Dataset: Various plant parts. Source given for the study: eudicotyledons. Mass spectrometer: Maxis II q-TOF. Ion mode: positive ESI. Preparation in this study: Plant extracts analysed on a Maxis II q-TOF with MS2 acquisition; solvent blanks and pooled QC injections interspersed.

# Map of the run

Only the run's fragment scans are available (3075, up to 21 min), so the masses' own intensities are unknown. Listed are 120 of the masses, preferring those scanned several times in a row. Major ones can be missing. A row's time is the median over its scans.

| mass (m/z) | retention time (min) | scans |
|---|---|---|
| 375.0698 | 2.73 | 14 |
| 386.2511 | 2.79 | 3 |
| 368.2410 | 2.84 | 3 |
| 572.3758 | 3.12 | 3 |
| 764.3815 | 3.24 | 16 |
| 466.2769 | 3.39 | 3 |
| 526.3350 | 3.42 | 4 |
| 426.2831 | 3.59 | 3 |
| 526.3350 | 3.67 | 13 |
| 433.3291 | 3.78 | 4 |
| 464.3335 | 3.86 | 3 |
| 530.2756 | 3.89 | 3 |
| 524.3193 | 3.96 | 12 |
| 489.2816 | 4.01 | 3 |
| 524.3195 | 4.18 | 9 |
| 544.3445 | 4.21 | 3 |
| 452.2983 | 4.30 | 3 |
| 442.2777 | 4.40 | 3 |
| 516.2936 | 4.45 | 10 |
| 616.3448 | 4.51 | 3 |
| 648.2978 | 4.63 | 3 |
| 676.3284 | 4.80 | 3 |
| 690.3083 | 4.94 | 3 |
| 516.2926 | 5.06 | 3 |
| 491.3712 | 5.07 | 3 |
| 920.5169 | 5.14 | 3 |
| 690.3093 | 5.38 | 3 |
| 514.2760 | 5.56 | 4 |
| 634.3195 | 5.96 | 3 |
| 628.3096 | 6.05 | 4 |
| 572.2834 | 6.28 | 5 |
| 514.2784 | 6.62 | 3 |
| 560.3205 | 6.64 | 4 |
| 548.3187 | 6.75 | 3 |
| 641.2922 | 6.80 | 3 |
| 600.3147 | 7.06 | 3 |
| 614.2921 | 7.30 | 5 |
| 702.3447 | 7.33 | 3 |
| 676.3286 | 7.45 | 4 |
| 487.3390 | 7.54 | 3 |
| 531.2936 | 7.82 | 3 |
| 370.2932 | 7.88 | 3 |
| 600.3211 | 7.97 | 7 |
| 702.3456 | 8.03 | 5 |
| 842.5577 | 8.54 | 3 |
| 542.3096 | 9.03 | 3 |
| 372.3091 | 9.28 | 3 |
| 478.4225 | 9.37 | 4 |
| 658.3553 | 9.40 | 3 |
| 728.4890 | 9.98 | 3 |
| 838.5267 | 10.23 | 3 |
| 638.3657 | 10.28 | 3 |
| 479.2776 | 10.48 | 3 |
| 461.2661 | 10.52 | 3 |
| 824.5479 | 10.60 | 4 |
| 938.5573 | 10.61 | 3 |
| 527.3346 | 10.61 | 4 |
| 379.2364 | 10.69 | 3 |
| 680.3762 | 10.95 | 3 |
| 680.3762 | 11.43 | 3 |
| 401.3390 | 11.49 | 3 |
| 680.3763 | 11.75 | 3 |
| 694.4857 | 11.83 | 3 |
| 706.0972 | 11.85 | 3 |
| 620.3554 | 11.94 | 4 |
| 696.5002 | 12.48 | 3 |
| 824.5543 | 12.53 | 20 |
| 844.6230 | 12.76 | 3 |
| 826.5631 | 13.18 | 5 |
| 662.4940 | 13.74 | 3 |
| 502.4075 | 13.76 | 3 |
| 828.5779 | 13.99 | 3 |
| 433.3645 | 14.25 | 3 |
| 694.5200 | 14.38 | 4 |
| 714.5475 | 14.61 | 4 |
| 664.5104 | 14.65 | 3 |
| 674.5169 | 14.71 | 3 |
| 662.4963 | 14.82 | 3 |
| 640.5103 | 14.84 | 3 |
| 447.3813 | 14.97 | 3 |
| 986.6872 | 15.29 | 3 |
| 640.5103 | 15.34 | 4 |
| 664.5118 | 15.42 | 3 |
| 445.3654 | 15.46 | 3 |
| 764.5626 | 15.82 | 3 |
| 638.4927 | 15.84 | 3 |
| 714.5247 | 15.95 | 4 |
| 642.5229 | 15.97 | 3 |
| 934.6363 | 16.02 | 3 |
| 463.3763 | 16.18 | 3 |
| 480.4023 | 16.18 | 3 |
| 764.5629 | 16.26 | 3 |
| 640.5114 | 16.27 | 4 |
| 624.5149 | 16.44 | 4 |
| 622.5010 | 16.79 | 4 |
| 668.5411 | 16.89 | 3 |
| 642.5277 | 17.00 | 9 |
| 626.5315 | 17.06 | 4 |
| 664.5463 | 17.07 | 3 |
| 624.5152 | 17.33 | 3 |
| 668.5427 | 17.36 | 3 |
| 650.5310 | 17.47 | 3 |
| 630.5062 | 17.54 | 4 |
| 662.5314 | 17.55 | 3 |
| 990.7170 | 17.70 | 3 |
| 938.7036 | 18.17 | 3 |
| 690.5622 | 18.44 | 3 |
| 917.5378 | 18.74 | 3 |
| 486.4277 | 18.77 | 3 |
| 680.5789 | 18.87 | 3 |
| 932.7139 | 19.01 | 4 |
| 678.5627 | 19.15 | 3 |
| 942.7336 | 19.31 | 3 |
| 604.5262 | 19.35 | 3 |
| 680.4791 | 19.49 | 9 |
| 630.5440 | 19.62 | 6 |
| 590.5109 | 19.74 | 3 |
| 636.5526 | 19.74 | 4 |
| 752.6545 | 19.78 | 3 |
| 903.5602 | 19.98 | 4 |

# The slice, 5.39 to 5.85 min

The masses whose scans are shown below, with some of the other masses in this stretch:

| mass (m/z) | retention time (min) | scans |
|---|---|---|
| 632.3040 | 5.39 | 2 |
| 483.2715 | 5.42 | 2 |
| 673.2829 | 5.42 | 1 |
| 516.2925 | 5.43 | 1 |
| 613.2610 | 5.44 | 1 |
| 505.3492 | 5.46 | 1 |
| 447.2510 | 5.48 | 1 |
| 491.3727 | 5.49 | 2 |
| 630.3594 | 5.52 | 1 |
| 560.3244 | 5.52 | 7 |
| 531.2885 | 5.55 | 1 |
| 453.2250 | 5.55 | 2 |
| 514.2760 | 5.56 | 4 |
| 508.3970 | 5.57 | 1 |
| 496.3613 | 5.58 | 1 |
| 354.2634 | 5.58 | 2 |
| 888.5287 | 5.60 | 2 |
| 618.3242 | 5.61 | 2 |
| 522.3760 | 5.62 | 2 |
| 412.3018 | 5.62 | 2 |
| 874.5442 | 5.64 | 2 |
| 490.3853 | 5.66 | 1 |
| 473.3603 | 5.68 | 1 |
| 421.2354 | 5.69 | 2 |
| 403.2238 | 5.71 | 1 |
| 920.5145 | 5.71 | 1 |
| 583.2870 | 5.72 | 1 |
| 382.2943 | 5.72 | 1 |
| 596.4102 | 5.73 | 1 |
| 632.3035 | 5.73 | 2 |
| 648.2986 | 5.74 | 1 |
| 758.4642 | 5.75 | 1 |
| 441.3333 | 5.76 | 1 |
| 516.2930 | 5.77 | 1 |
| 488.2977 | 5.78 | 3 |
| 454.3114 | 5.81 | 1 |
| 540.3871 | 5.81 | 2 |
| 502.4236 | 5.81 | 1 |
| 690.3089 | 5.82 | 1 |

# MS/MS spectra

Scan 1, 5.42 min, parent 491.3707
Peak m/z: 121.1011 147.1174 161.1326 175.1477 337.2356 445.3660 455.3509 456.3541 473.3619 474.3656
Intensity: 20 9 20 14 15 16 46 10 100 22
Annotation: Best ion formula, uncertain: C30H51O5+. (p = 0.76).
Annotated peaks: 175.1477: C13H19+ | 337.2356: C20H33O4+ | 445.3660: C29H49O3+ | 455.3509: C30H47O3+ | 473.3619: C30H49O4+

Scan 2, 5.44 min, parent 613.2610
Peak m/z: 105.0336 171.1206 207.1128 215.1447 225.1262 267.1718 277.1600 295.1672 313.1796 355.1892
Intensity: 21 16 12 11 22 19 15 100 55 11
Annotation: Best ion formula, uncertain: C33H41O11+. This scan alone may not settle the call. (p = 0.80).
Annotated peaks: 105.0336: C7H5O+ | 225.1262: C16H17O+ | 295.1672: C20H23O2+ | 313.1796: C20H25O3+ | 355.1892: C22H27O4+

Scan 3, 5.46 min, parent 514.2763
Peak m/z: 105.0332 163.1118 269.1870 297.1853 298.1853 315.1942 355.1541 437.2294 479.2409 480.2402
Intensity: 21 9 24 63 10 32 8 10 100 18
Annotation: Ion C29H40NO7+, likely [M+NH4]+ of C29H36O7; structure open. (p = 0.99). Likely class: Prenol lipids.
Annotated peaks: 105.0332: C7H5O+ | 163.1118: C11H15O+ | 297.1853: C20H25O2+ | 298.1853: C12H28NO7+ | 315.1942: C20H27O3+ | 355.1541: C21H23O5+ | 437.2294: C27H33O5+ | 479.2409: C29H35O6+

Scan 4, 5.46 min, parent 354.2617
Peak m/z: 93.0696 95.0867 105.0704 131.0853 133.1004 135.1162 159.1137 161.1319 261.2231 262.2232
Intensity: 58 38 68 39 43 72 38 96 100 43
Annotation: The ion is C20H36NO4+. (p = 1.00).
Annotated peaks: 93.0696: C7H9+ | 105.0704: C8H9+ | 131.0853: C10H11+

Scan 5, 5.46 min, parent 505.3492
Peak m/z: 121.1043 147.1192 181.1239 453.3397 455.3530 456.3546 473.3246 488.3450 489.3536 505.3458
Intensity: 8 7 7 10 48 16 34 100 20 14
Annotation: The ion is C30H49O6+. This scan alone may not settle the call.

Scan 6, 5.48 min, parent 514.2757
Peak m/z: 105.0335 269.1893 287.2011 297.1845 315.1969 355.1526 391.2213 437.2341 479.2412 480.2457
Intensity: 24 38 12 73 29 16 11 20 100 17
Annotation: The ion is C29H40NO7+. (p = 1.00). Likely class: Prenol lipids.
Annotated peaks: 105.0335: C7H5O+ | 269.1893: C19H25O+ | 287.2011: C19H27O2+ | 297.1845: C20H25O2+ | 315.1969: C23H25N+• | 355.1526: C21H23O5+ | 479.2412: C29H35O6+

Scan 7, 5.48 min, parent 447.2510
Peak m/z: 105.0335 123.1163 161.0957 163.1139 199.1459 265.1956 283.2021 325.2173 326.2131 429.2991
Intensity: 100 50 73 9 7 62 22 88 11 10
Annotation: Best ion formula, uncertain: C29H35O4+. (p = 0.65).
Annotated peaks: 105.0335: C7H5O+ | 123.1163: C9H15+ | 161.0957: C11H13O+ | 265.1956: C20H25+ | 325.2173: C22H29O2+

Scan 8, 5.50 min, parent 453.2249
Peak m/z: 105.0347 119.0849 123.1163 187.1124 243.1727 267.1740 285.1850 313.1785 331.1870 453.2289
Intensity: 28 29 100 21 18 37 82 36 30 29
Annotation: Ion C27H33O6+, likely [M+H]+ of C27H32O6; structure open. (p = 0.81).
Annotated peaks: 119.0849: C9H11+ | 123.1163: C9H15+ | 187.1124: C13H15O+ | 243.1727: C17H23O+ | 267.1740: C19H23O+ | 285.1850: C19H25O2+ | 313.1785: C20H25O3+ | 453.2289: C27H33O6+ precursor

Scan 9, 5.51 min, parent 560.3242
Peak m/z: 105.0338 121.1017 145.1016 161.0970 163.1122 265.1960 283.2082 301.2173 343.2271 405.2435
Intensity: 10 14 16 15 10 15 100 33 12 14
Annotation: Fragments with one fitting formula: 163.1122 C11H15O+.

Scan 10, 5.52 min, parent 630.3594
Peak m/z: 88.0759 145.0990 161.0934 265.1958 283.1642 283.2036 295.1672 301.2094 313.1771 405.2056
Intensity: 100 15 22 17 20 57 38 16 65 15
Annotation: Fragments with one fitting formula: 88.0759 C4H10NO+.

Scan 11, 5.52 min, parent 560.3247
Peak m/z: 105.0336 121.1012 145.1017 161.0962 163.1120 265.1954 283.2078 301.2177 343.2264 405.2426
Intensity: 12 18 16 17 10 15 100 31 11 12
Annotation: Fragments with one fitting formula: 163.1120 C11H15O+.

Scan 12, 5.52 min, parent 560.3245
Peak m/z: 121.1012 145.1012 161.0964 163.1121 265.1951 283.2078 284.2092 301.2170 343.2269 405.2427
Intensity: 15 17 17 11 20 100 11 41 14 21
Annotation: Fragments with one fitting formula: 163.1121 C11H15O+.

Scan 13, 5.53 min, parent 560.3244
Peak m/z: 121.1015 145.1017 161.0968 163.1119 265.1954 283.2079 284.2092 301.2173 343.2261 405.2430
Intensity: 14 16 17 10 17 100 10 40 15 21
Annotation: Fragments with one fitting formula: 163.1119 C11H15O+.

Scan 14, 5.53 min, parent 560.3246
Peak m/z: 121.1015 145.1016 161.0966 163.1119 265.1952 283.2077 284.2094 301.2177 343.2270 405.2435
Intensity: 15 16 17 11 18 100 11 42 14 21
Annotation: Fragments with one fitting formula: 163.1119 C11H15O+.

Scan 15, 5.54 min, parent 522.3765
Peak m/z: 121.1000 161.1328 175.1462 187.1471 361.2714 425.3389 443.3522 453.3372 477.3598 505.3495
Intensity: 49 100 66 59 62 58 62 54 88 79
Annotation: Ion C30H52NO6+, likely [M+NH4]+ of C30H48O6; structure open. (p = 0.78).
Annotated peaks: 187.1471: C14H19+ | 361.2714: C23H37O3+ | 425.3389: C29H45O2+ | 443.3522: C29H47O3+ | 505.3495: C30H49O6+

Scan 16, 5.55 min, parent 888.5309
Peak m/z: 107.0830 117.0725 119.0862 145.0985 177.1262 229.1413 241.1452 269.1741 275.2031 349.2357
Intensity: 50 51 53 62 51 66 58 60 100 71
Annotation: Fragments with one fitting formula: 119.0862 C9H11+.

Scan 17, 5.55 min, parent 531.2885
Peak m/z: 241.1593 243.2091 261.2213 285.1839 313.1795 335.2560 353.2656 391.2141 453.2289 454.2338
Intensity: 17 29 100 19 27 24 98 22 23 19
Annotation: Unknown.

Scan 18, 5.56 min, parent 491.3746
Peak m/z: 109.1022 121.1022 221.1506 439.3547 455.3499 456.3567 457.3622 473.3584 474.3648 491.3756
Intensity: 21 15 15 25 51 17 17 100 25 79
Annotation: Unassigned.

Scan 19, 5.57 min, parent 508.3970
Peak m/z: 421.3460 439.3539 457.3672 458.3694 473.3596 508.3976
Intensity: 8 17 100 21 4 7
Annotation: Ion C30H54NO5+, likely [M+NH4]+ of C30H50O5; structure open.

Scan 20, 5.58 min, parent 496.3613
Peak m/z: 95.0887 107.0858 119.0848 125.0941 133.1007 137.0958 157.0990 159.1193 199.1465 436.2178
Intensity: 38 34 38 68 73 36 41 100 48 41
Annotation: Best ion formula, uncertain: C28H50NO6+. Much of the strong signal is not assigned to this ion.

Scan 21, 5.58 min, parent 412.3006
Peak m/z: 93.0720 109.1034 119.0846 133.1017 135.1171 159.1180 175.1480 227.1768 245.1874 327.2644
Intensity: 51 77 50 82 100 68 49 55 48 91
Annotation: Fragments with one fitting formula: 119.0846 C9H11+.

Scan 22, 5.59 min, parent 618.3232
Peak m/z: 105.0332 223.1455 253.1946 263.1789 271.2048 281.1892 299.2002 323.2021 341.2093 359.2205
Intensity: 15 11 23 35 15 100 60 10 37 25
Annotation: Ion C33H48NO10+, likely [M+NH4]+ of C33H44O10; structure open. (p = 0.83).
Annotated peaks: 105.0332: C7H5O+ | 253.1946: C19H25+ | 263.1789: C20H23+ | 271.2048: C19H27O+ | 281.1892: C20H25O+ | 299.2002: C20H27O2+ | 341.2093: C22H29O3+ | 359.2205: C22H31O4+

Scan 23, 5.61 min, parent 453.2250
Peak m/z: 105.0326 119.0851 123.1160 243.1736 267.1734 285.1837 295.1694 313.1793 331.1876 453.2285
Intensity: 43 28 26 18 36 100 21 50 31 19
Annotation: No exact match. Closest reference: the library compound, C=C1C(O)C(OC(=O)c2ccccc2)C2C(C)(C(=O)O)CCCC2(C)C1CCC(C)=CCO ([M+H-H2O]+ 439.2479), shifted by +13.9793 (+O -H2). Ion formula C27H33O6+. Treat the relationship as a lead only.
Annotated peaks: 105.0326: C7H5O+ | 119.0851: C9H11+ | 123.1160: C9H15+ | 267.1734: C19H23O+ | 285.1837: C19H25O2+ | 313.1793: C20H25O3+ | 331.1876: C20H27O4+ | 453.2285: C27H33O6+ precursor

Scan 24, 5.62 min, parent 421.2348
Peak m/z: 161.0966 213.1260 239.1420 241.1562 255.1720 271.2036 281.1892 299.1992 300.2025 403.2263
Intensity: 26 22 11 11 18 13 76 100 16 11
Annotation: Ion C27H33O4+, likely [M+H]+ of C27H32O4; structure open. (p = 0.84).
Annotated peaks: 161.0966: C11H13O+ | 213.1260: C15H17O+ | 239.1420: C17H19O+ | 271.2036: C19H27O+ | 281.1892: C20H25O+ | 299.1992: C20H27O2+ | 403.2263: C27H31O3+

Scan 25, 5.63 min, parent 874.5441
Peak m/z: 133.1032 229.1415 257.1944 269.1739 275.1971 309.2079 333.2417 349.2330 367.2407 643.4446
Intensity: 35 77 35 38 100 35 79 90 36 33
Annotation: No confident match or formula.

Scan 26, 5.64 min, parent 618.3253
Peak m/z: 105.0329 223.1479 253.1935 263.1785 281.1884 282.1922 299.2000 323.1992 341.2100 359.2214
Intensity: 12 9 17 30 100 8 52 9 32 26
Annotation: Ion C33H48NO10+, likely [M+NH4]+ of C33H44O10; structure open. (p = 0.84).
Annotated peaks: 105.0329: C7H5O+ | 223.1479: C17H19+ | 253.1935: C19H25+ | 263.1785: C20H23+ | 281.1884: C20H25O+ | 299.2000: C20H27O2+ | 323.1992: C22H27O2+ | 341.2100: C22H29O3+ | 359.2214: C22H31O4+

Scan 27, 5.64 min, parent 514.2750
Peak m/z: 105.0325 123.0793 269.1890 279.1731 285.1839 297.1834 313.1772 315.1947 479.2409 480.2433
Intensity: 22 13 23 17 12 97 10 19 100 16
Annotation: Ion C29H40NO7+, likely [M+NH4]+ of C29H36O7; structure open. (p = 0.95). Likely class: Prenol lipids.
Annotated peaks: 105.0325: C7H5O+ | 123.0793: C8H11O+ | 269.1890: C19H25O+ | 279.1731: C20H23O+ | 285.1839: C19H25O2+ | 297.1834: C20H25O2+ | 313.1772: C20H25O3+ | 315.1947: C20H27O3+ | 479.2409: C29H35O6+

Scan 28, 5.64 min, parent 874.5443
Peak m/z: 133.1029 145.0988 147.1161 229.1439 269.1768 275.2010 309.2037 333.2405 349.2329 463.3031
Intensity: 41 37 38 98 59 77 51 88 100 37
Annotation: Unknown.

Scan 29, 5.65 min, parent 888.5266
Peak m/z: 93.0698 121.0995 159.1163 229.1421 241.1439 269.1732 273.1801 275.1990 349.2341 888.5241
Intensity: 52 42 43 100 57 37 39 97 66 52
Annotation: Best ion formula, uncertain: C45H78NO16+. (p = 0.54).
Annotated peaks: 93.0698: C7H9+ | 229.1421: C12H21O4+ | 241.1439: C13H21O4+ | 269.1732: C15H25O4+ | 275.1990: C18H27O2+ | 888.5241: C45H78NO16+ precursor

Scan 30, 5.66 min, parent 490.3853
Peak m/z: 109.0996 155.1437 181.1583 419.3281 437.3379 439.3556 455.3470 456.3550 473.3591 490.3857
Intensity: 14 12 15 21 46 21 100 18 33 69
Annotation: Best ion formula, uncertain: C30H52NO4+.

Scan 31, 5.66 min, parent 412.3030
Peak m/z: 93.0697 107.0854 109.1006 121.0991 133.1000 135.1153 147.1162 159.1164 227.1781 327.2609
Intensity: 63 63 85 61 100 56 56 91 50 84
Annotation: Best ion formula, uncertain: C23H42NO5+. (p = 0.72).
Annotated peaks: 93.0697: C7H9+ | 107.0854: C8H11+ | 109.1006: C8H13+

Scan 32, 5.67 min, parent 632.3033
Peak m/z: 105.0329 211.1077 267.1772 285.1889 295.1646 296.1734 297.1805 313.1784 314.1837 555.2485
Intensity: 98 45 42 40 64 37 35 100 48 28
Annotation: The ion is C33H46NO11+. This scan alone may not settle the call.

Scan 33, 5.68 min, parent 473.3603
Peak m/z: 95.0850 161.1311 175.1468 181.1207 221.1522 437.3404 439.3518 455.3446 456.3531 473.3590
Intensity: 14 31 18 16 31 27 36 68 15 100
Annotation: The ion is C30H49O4+. This scan alone may not settle the call.

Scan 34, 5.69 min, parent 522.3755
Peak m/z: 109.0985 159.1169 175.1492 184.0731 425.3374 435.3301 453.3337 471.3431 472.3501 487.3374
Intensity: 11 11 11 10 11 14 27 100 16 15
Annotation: The ion is C30H52NO6+.

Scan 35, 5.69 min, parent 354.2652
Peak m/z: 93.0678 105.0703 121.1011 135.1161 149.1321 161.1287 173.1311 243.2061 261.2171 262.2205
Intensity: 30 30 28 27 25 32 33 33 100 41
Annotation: Fragments with one fitting formula: 149.1321 C11H17+, 105.0703 C8H9+.

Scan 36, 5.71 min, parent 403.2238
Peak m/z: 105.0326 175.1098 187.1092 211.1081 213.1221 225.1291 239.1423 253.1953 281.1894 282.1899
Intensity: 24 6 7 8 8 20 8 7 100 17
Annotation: Elutes with scan 24, and together they fit one molecule, C27H32O4, as [M+H]+ there and [M+H-H2O]+ here. That would make the ion C27H31O3+.
Annotated peaks: 105.0326: C7H5O+ | 239.1423: C17H19O+ | 253.1953: C19H25+ | 281.1894: C20H25O+

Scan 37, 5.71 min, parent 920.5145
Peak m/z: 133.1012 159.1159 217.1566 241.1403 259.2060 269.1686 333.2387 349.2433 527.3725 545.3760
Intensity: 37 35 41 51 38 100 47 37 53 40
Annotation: Not annotated.

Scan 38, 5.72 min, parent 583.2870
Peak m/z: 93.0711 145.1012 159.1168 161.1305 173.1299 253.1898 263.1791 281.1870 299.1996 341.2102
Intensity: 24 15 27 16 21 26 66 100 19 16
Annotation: Best ion formula, uncertain: C33H43O9+. Another ion of the same compound would help confirm this. Much of the strong signal is not assigned to this ion.

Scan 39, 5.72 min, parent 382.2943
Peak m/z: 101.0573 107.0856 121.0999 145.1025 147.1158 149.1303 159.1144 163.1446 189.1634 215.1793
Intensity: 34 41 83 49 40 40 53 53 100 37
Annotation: Best ion formula, uncertain: C22H40NO4+. This scan alone may not settle the call. Much of the strong signal is not assigned to this ion.

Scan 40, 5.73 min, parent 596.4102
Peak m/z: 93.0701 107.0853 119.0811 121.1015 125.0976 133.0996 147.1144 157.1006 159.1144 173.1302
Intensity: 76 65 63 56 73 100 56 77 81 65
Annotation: Best ion formula, uncertain: C33H58NO8+.

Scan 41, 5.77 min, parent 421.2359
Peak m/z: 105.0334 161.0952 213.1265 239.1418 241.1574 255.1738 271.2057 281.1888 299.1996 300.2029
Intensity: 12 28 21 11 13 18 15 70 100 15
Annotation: Ion C27H33O4+, likely [M+H]+ of C27H32O4; structure open. (p = 0.83).
Annotated peaks: 105.0334: C7H5O+ | 161.0952: C11H13O+ | 213.1265: C15H17O+ | 239.1418: C17H19O+ | 241.1574: C17H21O+ | 255.1738: C18H23O+ | 271.2057: C19H27O+ | 281.1888: C20H25O+ | 299.1996: C20H27O2+

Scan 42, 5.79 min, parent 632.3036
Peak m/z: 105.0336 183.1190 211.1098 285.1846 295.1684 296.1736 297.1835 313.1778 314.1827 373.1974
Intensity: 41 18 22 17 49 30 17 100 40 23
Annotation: Ion C33H46NO11+, likely [M+NH4]+ of C33H42O11; structure open. This scan alone may not settle the call. (p = 0.79).
Annotated peaks: 105.0336: C7H5O+ | 285.1846: C19H25O2+ | 295.1684: C20H23O2+ | 297.1835: C20H25O2+ | 313.1778: C20H25O3+

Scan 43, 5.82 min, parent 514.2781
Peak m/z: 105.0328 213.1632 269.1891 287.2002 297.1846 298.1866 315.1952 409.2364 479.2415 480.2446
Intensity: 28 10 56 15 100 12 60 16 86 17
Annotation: Ion C29H40NO7+, likely [M+NH4]+ of C29H36O7; structure open. (p = 0.99). Likely class: Prenol lipids.
Annotated peaks: 105.0328: C7H5O+ | 213.1632: C16H21+ | 269.1891: C19H25O+ | 287.2002: C19H27O2+ | 297.1846: C20H25O2+ | 315.1952: C20H27O3+ | 409.2364: C26H33O4+ | 479.2415: C29H35O6+

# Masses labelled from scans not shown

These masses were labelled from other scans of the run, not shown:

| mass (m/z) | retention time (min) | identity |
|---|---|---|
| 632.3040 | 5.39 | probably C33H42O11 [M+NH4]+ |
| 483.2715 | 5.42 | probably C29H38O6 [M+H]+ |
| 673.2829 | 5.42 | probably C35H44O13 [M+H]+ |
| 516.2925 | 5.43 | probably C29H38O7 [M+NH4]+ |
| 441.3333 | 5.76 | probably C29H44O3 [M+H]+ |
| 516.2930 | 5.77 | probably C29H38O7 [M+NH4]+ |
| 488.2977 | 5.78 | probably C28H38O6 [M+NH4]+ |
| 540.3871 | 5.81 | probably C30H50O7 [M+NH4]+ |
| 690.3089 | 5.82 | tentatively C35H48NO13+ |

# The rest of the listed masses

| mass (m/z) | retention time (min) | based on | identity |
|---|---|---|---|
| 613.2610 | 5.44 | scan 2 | tentatively C33H41O11+ |
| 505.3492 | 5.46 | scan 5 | probably C30H49O6+ |
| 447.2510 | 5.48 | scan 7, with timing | probably [M+H-2H2O]+ of the molecule that gives 483.2715 (C29H38O6) |
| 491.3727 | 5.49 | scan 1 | tentatively C30H51O5+ |
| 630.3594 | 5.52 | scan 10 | unknown |
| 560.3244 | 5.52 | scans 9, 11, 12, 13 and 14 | unknown |
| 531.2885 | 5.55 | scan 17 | unknown |
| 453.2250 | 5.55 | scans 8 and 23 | probably C27H32O6 [M+H]+ |
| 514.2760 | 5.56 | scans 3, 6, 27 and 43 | probably C29H36O7 [M+NH4]+ |
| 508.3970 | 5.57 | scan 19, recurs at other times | probably C30H50O5 [M+NH4]+ (perhaps background, or a peak's tail) |
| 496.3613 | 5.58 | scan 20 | tentatively C28H50NO6+ (the spectrum may be mixed) |
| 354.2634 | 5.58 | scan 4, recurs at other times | C20H36NO4+ (perhaps background, or a peak's tail) |
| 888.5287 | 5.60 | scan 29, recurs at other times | tentatively C45H78NO16+ (perhaps background, or a peak's tail) |
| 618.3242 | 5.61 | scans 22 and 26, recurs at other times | probably C33H44O10 [M+NH4]+ (perhaps background, or a peak's tail) |
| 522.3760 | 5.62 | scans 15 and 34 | probably C30H48O6 [M+NH4]+ |
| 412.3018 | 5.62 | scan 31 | tentatively C23H42NO5+ |
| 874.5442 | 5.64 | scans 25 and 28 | unknown |
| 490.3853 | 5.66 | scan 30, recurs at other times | tentatively C30H52NO4+ (perhaps background, or a peak's tail) |
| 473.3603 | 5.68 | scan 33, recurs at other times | probably C30H49O4+ (perhaps background, or a peak's tail) |
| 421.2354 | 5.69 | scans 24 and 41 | probably C27H32O4 [M+H]+ |
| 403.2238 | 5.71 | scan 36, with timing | probably [M+H-H2O]+ of the molecule that gives 421.2354 (C27H32O4) |
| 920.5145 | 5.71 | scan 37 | unknown |
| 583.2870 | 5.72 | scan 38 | tentatively C33H43O9+ (the spectrum may be mixed) |
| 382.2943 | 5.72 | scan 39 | tentatively C22H40NO4+ (the spectrum may be mixed) |
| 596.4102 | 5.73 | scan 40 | tentatively C33H58NO8+ |
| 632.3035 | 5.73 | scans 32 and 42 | probably C33H42O11 [M+NH4]+ |
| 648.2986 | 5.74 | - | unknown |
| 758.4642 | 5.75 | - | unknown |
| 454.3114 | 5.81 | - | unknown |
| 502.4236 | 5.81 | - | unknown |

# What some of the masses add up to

- At 5.42 min, 2 masses probably come from one molecule, C29H38O6: 483.2715 [M+H]+ and 447.2510 [M+H-2H2O]+.
- At 5.69 min, 2 masses probably come from one molecule, C27H32O4: 421.2354 [M+H]+ and 403.2238 [M+H-H2O]+.